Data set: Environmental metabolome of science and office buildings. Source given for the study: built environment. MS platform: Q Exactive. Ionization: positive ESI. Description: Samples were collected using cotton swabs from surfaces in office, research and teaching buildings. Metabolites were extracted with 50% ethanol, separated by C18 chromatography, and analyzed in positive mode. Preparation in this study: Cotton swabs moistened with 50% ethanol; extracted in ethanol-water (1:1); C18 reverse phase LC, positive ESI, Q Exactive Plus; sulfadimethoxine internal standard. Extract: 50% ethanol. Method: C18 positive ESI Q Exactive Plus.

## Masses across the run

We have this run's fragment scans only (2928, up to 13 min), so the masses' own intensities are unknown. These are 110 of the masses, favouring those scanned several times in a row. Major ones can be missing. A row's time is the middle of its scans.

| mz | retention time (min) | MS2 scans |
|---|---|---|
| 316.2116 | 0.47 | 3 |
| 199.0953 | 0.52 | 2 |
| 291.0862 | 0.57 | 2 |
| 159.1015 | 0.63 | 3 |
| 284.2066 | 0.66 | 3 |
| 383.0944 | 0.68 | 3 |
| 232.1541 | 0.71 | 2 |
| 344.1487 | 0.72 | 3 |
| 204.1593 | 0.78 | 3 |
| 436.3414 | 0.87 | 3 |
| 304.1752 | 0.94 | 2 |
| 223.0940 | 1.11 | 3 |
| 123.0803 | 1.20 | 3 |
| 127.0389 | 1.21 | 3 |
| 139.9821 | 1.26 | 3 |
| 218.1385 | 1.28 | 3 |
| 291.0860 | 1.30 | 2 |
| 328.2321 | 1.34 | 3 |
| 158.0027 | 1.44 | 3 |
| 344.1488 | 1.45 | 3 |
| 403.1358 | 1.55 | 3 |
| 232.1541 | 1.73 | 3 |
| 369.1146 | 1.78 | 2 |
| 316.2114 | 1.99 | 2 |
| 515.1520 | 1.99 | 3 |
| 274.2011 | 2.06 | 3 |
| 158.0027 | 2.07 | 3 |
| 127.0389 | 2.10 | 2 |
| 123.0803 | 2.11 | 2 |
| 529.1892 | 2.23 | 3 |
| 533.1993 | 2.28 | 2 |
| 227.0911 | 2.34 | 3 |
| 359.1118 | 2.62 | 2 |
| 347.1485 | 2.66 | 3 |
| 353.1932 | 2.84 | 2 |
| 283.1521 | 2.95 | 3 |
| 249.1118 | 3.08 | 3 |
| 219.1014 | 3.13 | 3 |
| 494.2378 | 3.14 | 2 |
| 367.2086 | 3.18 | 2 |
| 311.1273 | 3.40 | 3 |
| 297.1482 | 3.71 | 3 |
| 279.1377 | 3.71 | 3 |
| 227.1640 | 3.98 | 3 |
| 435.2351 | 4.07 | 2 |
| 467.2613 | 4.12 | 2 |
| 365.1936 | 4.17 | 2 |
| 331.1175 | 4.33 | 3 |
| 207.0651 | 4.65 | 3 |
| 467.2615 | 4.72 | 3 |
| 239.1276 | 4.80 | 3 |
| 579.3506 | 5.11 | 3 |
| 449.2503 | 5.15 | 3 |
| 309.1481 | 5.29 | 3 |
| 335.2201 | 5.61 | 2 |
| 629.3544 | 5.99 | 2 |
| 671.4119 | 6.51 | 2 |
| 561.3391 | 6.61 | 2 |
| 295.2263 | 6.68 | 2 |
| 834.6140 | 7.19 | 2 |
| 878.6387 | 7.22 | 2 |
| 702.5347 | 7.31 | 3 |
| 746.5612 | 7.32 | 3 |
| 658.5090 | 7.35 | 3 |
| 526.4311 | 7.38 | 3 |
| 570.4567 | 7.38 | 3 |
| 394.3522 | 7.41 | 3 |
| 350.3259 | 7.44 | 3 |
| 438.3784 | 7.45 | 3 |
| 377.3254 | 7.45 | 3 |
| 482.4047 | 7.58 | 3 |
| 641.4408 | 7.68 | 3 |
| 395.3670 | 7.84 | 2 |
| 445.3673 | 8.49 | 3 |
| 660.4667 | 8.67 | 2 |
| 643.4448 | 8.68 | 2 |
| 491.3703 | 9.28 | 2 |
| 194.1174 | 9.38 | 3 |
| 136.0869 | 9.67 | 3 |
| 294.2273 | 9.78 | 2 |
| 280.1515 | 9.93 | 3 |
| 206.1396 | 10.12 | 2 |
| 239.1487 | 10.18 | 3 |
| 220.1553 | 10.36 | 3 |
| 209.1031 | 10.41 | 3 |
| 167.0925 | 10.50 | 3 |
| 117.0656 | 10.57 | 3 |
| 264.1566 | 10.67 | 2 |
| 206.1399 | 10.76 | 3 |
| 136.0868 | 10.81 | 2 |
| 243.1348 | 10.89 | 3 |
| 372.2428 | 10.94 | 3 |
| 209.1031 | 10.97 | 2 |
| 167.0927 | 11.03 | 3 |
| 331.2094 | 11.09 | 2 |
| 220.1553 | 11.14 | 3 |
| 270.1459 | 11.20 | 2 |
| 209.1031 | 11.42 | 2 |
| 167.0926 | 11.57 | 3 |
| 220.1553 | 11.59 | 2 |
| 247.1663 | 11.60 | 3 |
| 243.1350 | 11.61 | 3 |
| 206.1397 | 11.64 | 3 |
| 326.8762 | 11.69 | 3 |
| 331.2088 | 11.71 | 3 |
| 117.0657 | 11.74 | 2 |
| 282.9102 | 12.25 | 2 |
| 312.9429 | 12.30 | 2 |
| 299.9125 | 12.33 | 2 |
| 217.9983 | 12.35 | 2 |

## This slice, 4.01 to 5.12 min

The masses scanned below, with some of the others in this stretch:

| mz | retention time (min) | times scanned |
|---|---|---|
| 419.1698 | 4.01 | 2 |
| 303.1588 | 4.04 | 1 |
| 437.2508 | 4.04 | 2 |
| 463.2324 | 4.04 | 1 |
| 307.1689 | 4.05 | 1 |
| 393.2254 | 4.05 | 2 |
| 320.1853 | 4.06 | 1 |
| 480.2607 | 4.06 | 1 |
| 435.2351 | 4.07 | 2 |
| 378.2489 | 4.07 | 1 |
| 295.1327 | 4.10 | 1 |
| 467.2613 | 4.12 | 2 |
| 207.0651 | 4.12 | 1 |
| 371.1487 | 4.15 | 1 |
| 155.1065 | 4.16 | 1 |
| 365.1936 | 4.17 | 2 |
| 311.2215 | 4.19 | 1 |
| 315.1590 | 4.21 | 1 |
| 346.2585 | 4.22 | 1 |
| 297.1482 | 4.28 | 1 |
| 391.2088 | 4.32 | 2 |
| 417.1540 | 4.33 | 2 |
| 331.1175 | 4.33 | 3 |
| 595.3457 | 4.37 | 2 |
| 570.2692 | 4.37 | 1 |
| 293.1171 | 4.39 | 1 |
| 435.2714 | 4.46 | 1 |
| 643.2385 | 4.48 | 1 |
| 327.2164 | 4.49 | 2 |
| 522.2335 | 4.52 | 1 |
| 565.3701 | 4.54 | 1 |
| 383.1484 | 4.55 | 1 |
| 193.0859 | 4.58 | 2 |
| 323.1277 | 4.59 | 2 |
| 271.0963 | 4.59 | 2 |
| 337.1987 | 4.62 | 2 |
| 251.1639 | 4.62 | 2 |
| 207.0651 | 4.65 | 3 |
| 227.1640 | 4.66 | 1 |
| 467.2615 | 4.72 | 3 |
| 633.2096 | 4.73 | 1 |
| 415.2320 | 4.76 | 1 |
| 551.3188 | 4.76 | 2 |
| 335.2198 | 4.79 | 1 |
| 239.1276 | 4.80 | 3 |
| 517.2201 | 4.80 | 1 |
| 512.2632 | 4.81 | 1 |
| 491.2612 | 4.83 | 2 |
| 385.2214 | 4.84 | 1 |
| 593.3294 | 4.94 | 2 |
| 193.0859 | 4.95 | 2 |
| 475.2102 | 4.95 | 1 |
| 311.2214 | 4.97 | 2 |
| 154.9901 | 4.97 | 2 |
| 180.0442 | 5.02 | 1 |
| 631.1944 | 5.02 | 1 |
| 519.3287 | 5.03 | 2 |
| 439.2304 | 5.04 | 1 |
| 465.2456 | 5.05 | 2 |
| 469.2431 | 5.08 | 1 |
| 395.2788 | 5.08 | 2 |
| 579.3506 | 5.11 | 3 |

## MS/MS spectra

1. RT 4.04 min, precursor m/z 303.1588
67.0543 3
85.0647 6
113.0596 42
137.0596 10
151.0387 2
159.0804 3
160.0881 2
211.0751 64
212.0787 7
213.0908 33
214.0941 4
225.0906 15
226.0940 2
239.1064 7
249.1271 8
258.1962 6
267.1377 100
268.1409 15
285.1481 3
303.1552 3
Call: C18H23O4+; most likely C18H22O4 as [M+H]+. No structure assigned.
Peak formulas, by exact mass:
  85.0647: C5H9O+
  113.0596: C6H9O2+
  137.0596: C8H9O2+
  213.0908: C14H13O2+ loss of C4H10O2
  225.0906: C15H13O2+
  239.1064: C16H15O2+
  249.1271: C18H17O+ loss of 3 H2O
  267.1377: C18H19O2+ loss of 2 H2O
  303.1552: C18H23O4+ (precursor)

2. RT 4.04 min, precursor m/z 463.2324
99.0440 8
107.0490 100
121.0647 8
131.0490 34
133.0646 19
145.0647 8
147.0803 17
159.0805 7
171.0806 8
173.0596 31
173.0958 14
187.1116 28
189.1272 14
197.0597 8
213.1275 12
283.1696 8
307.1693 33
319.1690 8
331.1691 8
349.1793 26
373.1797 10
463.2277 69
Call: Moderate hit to 2-[1,7-bis(4-hydroxyphenyl)heptan-3-yloxy]-6-(hydroxymethyl)oxane-3,4,5-triol, OCC1OC(OC(CCCCc2ccc(O)cc2)CCc2ccc(O)cc2)C(O)C(O)C1O; C25H34O8 as [M+H]+. The formula is firmer than the structure.
Peak formulas, by exact mass:
  107.0490: C7H7O+
  121.0647: C8H9O+
  131.0490: C9H7O+
  133.0646: C9H9O+
  145.0647: C10H9O+
  147.0803: C10H11O+
  159.0805: C11H11O+
  171.0806: C12H11O+
  173.0596: C11H9O2+
  173.0958: C12H13O+
  187.1116: C13H15O+
  189.1272: C13H17O+
  197.0597: C13H9O2+
  213.1275: C15H17O+
  283.1696: C19H23O2+
  319.1690: C22H23O2+
  349.1793: C23H25O3+
  373.1797: C25H25O3+
  463.2277: C25H35O8+ (precursor)

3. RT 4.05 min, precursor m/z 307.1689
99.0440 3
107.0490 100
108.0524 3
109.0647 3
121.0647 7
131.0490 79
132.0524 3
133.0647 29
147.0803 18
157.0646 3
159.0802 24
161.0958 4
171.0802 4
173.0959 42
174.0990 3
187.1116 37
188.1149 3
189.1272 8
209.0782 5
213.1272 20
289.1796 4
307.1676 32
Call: Ion formula C21H23O2+; adduct and structure open.
Peak formulas, by exact mass:
  107.0490: C7H7O+
  121.0647: C8H9O+
  131.0490: C9H7O+
  133.0647: C9H9O+
  147.0803: C10H11O+
  159.0802: C11H11O+
  173.0959: C12H13O+
  187.1116: C13H15O+
  189.1272: C13H17O+
  213.1272: C15H17O+ loss of C6H6O
  307.1676: C21H23O2+ (precursor)

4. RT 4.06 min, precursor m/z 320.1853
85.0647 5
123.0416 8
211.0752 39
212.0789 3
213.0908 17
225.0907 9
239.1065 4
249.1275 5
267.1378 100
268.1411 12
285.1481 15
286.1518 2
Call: Appears at about the same time as scan 1, and the two masses fit one molecule, C18H22O4, as [M+H]+ there and [M+NH4]+ here. So this ion is probably C18H26NO4+.
Peak formulas, by exact mass:
  85.0647: C5H9O+
  225.0907: C15H13O2+
  249.1275: C18H17O+
  267.1378: C18H19O2+ loss of 2 H2O + NH3
  285.1481: C18H21O3+ loss of H2O + NH3

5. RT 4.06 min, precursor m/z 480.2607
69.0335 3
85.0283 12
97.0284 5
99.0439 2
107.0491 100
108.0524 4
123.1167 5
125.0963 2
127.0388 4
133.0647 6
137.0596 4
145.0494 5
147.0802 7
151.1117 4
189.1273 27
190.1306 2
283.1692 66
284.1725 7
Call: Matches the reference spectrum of 2-[1,7-bis(4-hydroxyphenyl)heptan-3-yloxy]-6-(hydroxymethyl)oxane-3,4,5-triol. Formula C25H34O8, ion [M+NH4]+, structure OCC1OC(OC(CCCCc2ccc(O)cc2)CCc2ccc(O)cc2)C(O)C(O)C1O. Regioisomers cannot be ruled out by MS2.
Peak formulas, by exact mass:
  69.0335: C4H5O+
  85.0283: C4H5O2+
  97.0284: C5H5O2+
  107.0491: C7H7O+
  127.0388: C6H7O3+
  133.0647: C9H9O+
  145.0494: C6H9O4+
  147.0802: C10H11O+
  189.1273: C13H17O+
  283.1692: C19H23O2+

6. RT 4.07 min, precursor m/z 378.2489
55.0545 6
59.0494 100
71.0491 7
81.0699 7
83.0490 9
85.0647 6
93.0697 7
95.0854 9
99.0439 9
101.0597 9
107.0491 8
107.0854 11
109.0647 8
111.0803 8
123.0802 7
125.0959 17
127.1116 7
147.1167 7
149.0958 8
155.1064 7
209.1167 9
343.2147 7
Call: C18H36NO7+; most likely C18H32O7 as [M+NH4]+. No structure assigned.
Peak formulas, by exact mass:
  55.0545: C4H7+
  59.0494: C3H7O+
  71.0491: C4H7O+
  81.0699: C6H9+
  83.0490: C5H7O+
  85.0647: C5H9O+
  93.0697: C7H9+
  95.0854: C7H11+
  99.0439: C5H7O2+
  101.0597: C5H9O2+
  107.0491: C7H7O+
  107.0854: C8H11+
  109.0647: C7H9O+
  111.0803: C7H11O+
  123.0802: C8H11O+
  125.0959: C8H13O+
  127.1116: C8H15O+
  147.1167: C11H15+
  149.0958: C10H13O+
  155.1064: C9H15O2+

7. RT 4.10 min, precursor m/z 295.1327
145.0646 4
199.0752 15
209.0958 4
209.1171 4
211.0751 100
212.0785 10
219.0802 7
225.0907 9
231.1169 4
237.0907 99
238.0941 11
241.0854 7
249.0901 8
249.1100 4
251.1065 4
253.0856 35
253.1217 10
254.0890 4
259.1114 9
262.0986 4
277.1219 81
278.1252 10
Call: Ion formula C19H19O3+; adduct and structure open.
Peak formulas, by exact mass:
  145.0646: C10H9O+
  199.0752: C13H11O2+ loss of C6H8O
  209.0958: C15H13O+ loss of C4H6O2
  211.0751: C14H11O2+ loss of C5H8O
  219.0802: C16H11O+ loss of C3H8O2
  225.0907: C15H13O2+ loss of C4H6O
  237.0907: C16H13O2+ loss of C3H6O
  241.0854: C15H13O3+ loss of C4H6
  249.0901: C17H13O2+ loss of C2H6O
  251.1065: C17H15O2+ loss of C2H4O
  253.0856: C16H13O3+ loss of C3H6
  253.1217: C17H17O2+ loss of C2H2O
  259.1114: C19H15O+ loss of 2 H2O
  277.1219: C19H17O2+ loss of H2O

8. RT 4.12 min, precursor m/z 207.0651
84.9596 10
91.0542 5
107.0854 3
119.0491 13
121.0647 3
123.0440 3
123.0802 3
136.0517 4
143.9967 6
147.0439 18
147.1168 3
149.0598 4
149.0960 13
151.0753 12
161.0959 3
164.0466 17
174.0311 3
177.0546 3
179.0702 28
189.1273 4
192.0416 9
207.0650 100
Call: Ion formula C11H11O4+; adduct and structure open.
Peak formulas, by exact mass:
  91.0542: C7H7+
  107.0854: C8H11+ loss of C3O4
  119.0491: C8H7O+ loss of C3H4O3
  121.0647: C8H9O+ loss of C3H2O3
  123.0440: C7H7O2+ loss of C4H4O2
  123.0802: C8H11O+ loss of C3O3
  136.0517: C8H8O2+•
  147.0439: C9H7O2+ loss of C2H4O2
  149.0598: C9H9O2+ loss of C2H2O2
  151.0753: C9H11O2+ loss of C2O2
  164.0466: C9H8O3+•
  177.0546: C10H9O3+ loss of CH2O
  179.0702: C10H11O3+ loss of CO
  192.0416: C10H8O4+•
  207.0650: C11H11O4+ (precursor)

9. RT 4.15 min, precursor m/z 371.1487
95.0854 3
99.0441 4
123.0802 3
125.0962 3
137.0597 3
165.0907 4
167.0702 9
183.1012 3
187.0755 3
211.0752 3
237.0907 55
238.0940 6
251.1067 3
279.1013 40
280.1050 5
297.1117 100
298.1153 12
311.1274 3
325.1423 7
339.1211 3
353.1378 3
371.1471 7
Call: Ion formula C21H23O6+; adduct and structure open.
Peak formulas, by exact mass:
  167.0702: C9H11O3+
  237.0907: C16H13O2+
  279.1013: C18H15O3+ loss of C3H8O3
  297.1117: C18H17O4+ loss of C3H6O2
  325.1423: C20H21O4+ loss of CH2O2
  371.1471: C21H23O6+ (precursor)

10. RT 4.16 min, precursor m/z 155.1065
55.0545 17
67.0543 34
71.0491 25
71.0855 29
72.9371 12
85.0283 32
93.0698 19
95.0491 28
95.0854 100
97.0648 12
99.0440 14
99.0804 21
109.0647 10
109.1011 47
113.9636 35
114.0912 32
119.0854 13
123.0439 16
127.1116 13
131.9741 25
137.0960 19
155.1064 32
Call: Ion formula C9H15O2+; adduct and structure open.
Peak formulas, by exact mass:
  55.0545: C4H7+
  67.0543: C5H7+ loss of C4H8O2
  71.0491: C4H7O+ loss of C5H8O
  71.0855: C5H11+ loss of C4H4O2
  85.0283: C4H5O2+ loss of C5H10
  93.0698: C7H9+ loss of C2H6O2
  95.0491: C6H7O+ loss of C3H8O
  95.0854: C7H11+ loss of C2H4O2
  97.0648: C6H9O+ loss of C3H6O
  99.0440: C5H7O2+ loss of C4H8
  99.0804: C6H11O+ loss of C3H4O
  109.0647: C7H9O+ loss of C2H6O
  109.1011: C8H13+ loss of CH2O2
  119.0854: C9H11+ loss of 2 H2O
  127.1116: C8H15O+ loss of CO
  137.0960: C9H13O+ loss of H2O
  155.1064: C9H15O2+ (precursor)
Possible structures (probability):
  5-pentyl-3H-furan-2-one, CCCCCC1=CCC(=O)O1 as [M+H]+ 0.10
  4-oxononanoic acid, CCCCCC(=O)CCC(=O)O as [M+H-H2O]+ 0.06
  none of these 0.84

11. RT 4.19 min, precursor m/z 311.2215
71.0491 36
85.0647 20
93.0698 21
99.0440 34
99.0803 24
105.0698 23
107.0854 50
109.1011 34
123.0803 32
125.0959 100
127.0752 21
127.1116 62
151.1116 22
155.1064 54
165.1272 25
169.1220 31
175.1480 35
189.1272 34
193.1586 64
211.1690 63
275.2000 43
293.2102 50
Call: Ion formula C18H31O4+; adduct and structure open.
Peak formulas, by exact mass:
  71.0491: C4H7O+
  85.0647: C5H9O+
  93.0698: C7H9+
  99.0440: C5H7O2+
  99.0803: C6H11O+
  105.0698: C8H9+
  107.0854: C8H11+
  109.1011: C8H13+
  123.0803: C8H11O+
  125.0959: C8H13O+
  127.0752: C7H11O2+
  127.1116: C8H15O+
  151.1116: C10H15O+
  155.1064: C9H15O2+
  165.1272: C11H17O+
  169.1220: C10H17O2+
  175.1480: C13H19+
  193.1586: C13H21O+
  211.1690: C13H23O2+
  275.2000: C18H27O2+ loss of 2 H2O
  293.2102: C18H29O3+ loss of H2O

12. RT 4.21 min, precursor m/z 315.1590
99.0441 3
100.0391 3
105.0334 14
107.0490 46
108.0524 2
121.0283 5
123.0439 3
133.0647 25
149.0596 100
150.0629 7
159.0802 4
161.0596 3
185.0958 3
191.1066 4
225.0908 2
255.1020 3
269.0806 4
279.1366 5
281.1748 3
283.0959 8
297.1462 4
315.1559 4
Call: Ion formula C19H23O4+; adduct and structure open.
Peak formulas, by exact mass:
  105.0334: C7H5O+
  107.0490: C7H7O+
  121.0283: C7H5O2+
  133.0647: C9H9O+
  149.0596: C9H9O2+
  191.1066: C12H15O2+
  315.1559: C19H23O4+ (precursor)

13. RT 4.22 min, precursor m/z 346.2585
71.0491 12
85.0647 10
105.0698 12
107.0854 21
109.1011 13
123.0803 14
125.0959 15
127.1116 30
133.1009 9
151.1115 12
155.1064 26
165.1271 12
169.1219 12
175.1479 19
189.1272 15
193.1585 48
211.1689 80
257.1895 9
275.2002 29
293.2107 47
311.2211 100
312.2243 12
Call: C18H36NO5+; most likely C18H32O5 as [M+NH4]+. No structure assigned.
Peak formulas, by exact mass:
  71.0491: C4H7O+
  85.0647: C5H9O+
  105.0698: C8H9+
  107.0854: C8H11+
  109.1011: C8H13+
  123.0803: C8H11O+
  125.0959: C8H13O+
  127.1116: C8H15O+
  133.1009: C10H13+
  151.1115: C10H15O+
  155.1064: C9H15O2+
  165.1271: C11H17O+
  169.1219: C10H17O2+
  175.1479: C13H19+
  189.1272: C13H17O+
  211.1689: C13H23O2+
  257.1895: C18H25O+
  275.2002: C18H27O2+
  293.2107: C18H29O3+ loss of 2 H2O + NH3
  311.2211: C18H31O4+ loss of H2O + NH3

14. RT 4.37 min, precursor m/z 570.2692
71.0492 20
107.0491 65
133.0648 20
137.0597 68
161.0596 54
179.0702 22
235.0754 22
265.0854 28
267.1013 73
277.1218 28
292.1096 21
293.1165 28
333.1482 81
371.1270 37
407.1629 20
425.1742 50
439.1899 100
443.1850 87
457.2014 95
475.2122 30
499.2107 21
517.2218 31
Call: Formula candidates: C31H40NO9+, score 0.85. Assuming C31H40NO9+: assigned product ions: 517.2218 C31H33O7+, 499.2107 C31H31O6+, 475.2122 C29H31O6+, 457.2014 C29H29O5+, 443.1850 C28H27O5+, 439.1899 C29H27O4+, 425.1742 C28H25O4+, 407.1629 C28H23O3+, 333.1482 C22H21O3+, 293.1165 C19H17O3+, 277.1218 C19H17O2+, 267.1013 C17H15O3+, 265.0854 C17H13O3+, 235.0754 C16H11O2+, 179.0702 C10H11O3+, 161.0596 C10H9O2+, 137.0597 C8H9O2+, 133.0648 C9H9O+, 107.0491 C7H7O+, 71.0492 C4H7O+.

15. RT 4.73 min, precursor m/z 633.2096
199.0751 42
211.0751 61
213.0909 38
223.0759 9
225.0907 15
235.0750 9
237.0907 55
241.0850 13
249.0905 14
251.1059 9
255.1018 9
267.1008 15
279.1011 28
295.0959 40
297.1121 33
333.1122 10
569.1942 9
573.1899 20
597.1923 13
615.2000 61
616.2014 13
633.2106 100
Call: Formula candidates: C38H33O9+, score 0.38; C36H34NaO9+, score 0.23. Neutral losses: H2O to 615.2000, C2H4O2 to 573.1899, CH2O2 + H2O to 569.1942.

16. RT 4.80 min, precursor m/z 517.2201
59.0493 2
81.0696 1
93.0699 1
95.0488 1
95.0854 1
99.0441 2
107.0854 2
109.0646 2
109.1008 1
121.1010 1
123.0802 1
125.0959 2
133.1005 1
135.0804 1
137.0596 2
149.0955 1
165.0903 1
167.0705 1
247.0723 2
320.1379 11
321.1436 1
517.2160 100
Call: Formula candidates: C29H34NaO7+, score 0.08. By mass alone: 167.0705 C9H11O3+, 137.0596 C8H9O2+, 135.0804 C9H11O+, 125.0959 C8H13O+, 123.0802 C8H11O+, 121.1010 C9H13+, 109.1008 C8H13+, 109.0646 C7H9O+, 107.0854 C8H11+, 99.0441 C5H7O2+, 95.0854 C7H11+, 95.0488 C6H7O+, 93.0699 C7H9+, 81.0696 C6H9+, 59.0493 C3H7O+.

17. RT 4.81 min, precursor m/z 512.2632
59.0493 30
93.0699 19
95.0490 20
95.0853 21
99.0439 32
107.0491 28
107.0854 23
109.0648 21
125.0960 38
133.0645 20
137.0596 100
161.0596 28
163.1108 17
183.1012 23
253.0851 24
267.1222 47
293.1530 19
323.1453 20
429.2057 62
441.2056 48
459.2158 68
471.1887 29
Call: Formula candidates: C29H38NO7+, score 0.65. Assuming C29H38NO7+: fragments: 459.2158 C29H31O5+, 441.2056 C29H29O4+, 429.2057 C28H29O4+, 293.1530 C20H21O2+, 267.1222 C14H19O5+, 253.0851 C16H13O3+, 183.1012 C10H15O3+, 163.1108 C11H15O+, 161.0596 C10H9O2+, 137.0596 C8H9O2+, 133.0645 C9H9O+, 125.0960 C8H13O+, 109.0648 C7H9O+, 107.0854 C8H11+, 107.0491 C7H7O+, 99.0439 C5H7O2+, 95.0853 C7H11+, 95.0490 C6H7O+, 93.0699 C7H9+, 59.0493 C3H7O+.

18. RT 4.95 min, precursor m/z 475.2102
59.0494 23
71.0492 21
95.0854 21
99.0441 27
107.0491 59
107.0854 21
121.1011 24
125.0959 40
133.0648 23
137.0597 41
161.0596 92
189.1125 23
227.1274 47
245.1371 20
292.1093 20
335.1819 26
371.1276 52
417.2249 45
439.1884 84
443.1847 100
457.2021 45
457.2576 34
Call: Formula candidates: C21H35N2O8S+, score 0.29. Neutral losses: CH4O to 443.1847, 2 H2O to 439.1884. By mass alone: 137.0597 C8H9O2+, 125.0959 C8H13O+, 121.1011 C9H13+, 107.0854 C8H11+, 107.0491 C7H7O+, 99.0441 C5H7O2+, 95.0854 C7H11+, 71.0492 C4H7O+, 59.0494 C3H7O+.

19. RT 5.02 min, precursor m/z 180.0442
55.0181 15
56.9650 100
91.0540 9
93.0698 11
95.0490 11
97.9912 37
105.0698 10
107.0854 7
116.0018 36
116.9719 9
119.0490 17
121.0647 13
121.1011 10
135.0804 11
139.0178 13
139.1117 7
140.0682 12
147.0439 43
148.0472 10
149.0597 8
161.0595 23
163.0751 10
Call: By mass alone: 105.0698 C8H9+, 55.0181 C3H3O+.

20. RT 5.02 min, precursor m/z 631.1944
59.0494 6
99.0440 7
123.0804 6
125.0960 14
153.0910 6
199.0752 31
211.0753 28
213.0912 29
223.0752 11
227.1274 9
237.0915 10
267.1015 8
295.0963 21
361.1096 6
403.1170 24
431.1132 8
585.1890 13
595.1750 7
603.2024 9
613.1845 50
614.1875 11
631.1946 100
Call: Formula candidates: C38H31O9+, score 0.55. If right, neutral C38H30O9, [M+H]+. Assuming C38H31O9+: assigned ions: 613.1845 C38H29O8+, 603.2024 C37H31O8+, 595.1750 C38H27O7+, 585.1890 C37H29O7+, 431.1132 C25H19O7+, 403.1170 C24H19O6+, 295.0963 C18H15O4+, 267.1015 C17H15O3+, 237.0915 C16H13O2+, 223.0752 C15H11O2+, 213.0912 C14H13O2+, 211.0753 C14H11O2+, 199.0752 C13H11O2+, 153.0910 C9H13O2+, 125.0960 C8H13O+, 123.0804 C8H11O+, 99.0440 C5H7O2+, 59.0494 C3H7O+. Neutral losses: H2O to 613.1845, CH2O2 to 585.1890.

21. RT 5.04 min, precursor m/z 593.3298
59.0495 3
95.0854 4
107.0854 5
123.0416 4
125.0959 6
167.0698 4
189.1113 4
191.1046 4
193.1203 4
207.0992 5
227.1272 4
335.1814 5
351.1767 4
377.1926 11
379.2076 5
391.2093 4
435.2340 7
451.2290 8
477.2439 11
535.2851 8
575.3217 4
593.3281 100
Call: Tentative composition C30H50NaO10+.
Peak formulas, by exact mass:
  59.0495: C3H7O+
  95.0854: C7H11+
  107.0854: C8H11+
  123.0416: C5H8NaO2+
  125.0959: C8H13O+
  167.0698: C9H11O3+
  189.1113: C9H17O4+
  191.1046: C10H16NaO2+
  193.1203: C10H18NaO2+
  207.0992: C10H16NaO3+
  227.1272: C12H19O4+
  351.1767: C17H28NaO6+
  377.1926: C19H30NaO6+
  379.2076: C19H32NaO6+
  391.2093: C20H32NaO6+
  435.2340: C22H36NaO7+
  451.2290: C22H36NaO8+
  477.2439: C24H38NaO8+
  593.3281: C30H50NaO10+ (precursor)

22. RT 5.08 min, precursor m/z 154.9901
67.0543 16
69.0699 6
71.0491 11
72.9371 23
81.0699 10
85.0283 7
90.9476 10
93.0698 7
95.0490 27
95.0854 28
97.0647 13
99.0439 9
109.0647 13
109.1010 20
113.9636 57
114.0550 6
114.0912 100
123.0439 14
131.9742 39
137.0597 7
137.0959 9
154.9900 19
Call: Probably not a sample metabolite as such: iron adduct ion, FeC4H7N2O+. This scan alone may not settle the call.

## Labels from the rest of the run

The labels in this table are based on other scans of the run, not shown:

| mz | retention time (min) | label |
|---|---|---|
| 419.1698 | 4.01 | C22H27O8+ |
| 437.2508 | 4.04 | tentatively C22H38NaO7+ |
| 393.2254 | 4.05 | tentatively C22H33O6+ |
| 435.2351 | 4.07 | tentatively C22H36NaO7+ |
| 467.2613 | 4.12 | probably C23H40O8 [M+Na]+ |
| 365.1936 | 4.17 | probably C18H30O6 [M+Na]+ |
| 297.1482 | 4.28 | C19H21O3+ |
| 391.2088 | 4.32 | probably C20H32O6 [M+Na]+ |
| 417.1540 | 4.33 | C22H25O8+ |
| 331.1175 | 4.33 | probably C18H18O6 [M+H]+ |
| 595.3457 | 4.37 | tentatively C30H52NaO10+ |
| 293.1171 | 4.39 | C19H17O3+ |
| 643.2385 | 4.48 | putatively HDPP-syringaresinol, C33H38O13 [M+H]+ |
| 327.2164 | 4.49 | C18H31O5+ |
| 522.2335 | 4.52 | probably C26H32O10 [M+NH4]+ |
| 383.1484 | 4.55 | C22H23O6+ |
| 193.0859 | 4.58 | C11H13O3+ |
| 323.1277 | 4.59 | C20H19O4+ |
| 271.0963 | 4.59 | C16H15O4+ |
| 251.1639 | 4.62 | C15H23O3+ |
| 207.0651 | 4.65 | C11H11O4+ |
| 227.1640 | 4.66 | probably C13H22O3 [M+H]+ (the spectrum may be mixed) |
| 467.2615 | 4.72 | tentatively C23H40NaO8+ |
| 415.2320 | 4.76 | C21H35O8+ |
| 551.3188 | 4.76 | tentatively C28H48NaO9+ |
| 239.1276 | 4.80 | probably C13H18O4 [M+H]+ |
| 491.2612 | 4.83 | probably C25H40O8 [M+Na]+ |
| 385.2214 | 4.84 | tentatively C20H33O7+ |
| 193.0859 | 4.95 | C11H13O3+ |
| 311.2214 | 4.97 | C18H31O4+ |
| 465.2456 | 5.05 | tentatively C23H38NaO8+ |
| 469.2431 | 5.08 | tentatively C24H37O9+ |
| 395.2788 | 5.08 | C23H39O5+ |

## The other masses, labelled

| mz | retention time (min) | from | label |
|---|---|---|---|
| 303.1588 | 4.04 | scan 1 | probably C18H22O4 [M+H]+ |
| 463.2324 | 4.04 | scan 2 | tentatively 2-[1,7-bis(4-hydroxyphenyl)heptan-3-yloxy]-6-(hydroxymethyl)oxane-3,4,5-triol or an isomer, C25H34O8 [M+H]+ |
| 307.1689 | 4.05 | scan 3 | C21H23O2+ |
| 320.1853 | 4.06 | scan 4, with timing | probably [M+NH4]+ of the molecule that gives 303.1588 (C18H22O4) |
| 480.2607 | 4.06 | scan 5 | putatively 2-[1,7-bis(4-hydroxyphenyl)heptan-3-yloxy]-6-(hydroxymethyl)oxane-3,4,5-triol or an isomer, C25H34O8 [M+NH4]+ |
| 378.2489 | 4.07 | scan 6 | probably C18H32O7 [M+NH4]+ |
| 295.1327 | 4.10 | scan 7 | C19H19O3+ |
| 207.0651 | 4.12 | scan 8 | C11H11O4+ |
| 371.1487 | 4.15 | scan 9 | C21H23O6+ |
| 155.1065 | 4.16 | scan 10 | C9H15O2+ |
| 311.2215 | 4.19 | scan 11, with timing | probably [M+H-H2O]+ of the molecule that gives 346.2585 (C18H32O5) |
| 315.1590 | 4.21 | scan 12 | C19H23O4+ |
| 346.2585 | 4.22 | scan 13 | probably C18H32O5 [M+NH4]+ |
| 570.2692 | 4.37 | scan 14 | unassigned |
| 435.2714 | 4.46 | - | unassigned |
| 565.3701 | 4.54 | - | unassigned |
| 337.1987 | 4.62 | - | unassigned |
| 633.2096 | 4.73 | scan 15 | unassigned |
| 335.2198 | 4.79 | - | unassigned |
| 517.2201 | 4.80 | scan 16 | unassigned |
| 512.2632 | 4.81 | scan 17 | unassigned |
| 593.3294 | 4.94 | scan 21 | tentatively C30H50NaO10+ |
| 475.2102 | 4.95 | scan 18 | unassigned |
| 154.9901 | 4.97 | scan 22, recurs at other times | probably an iron adduct ion (perhaps background, or a peak's tail) |
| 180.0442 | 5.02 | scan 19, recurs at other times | unassigned (perhaps background, or a peak's tail) |
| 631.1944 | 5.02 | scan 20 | unassigned |
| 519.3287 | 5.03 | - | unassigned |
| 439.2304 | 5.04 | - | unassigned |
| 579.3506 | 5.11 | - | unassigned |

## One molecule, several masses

- At 4.04 min, 2 masses probably come from one molecule, C18H22O4: 303.1588 [M+H]+ and 320.1853 [M+NH4]+.
- At 4.22 min, 2 masses probably come from one molecule, C18H32O5: 346.2585 [M+NH4]+ and 311.2215 [M+H-H2O]+.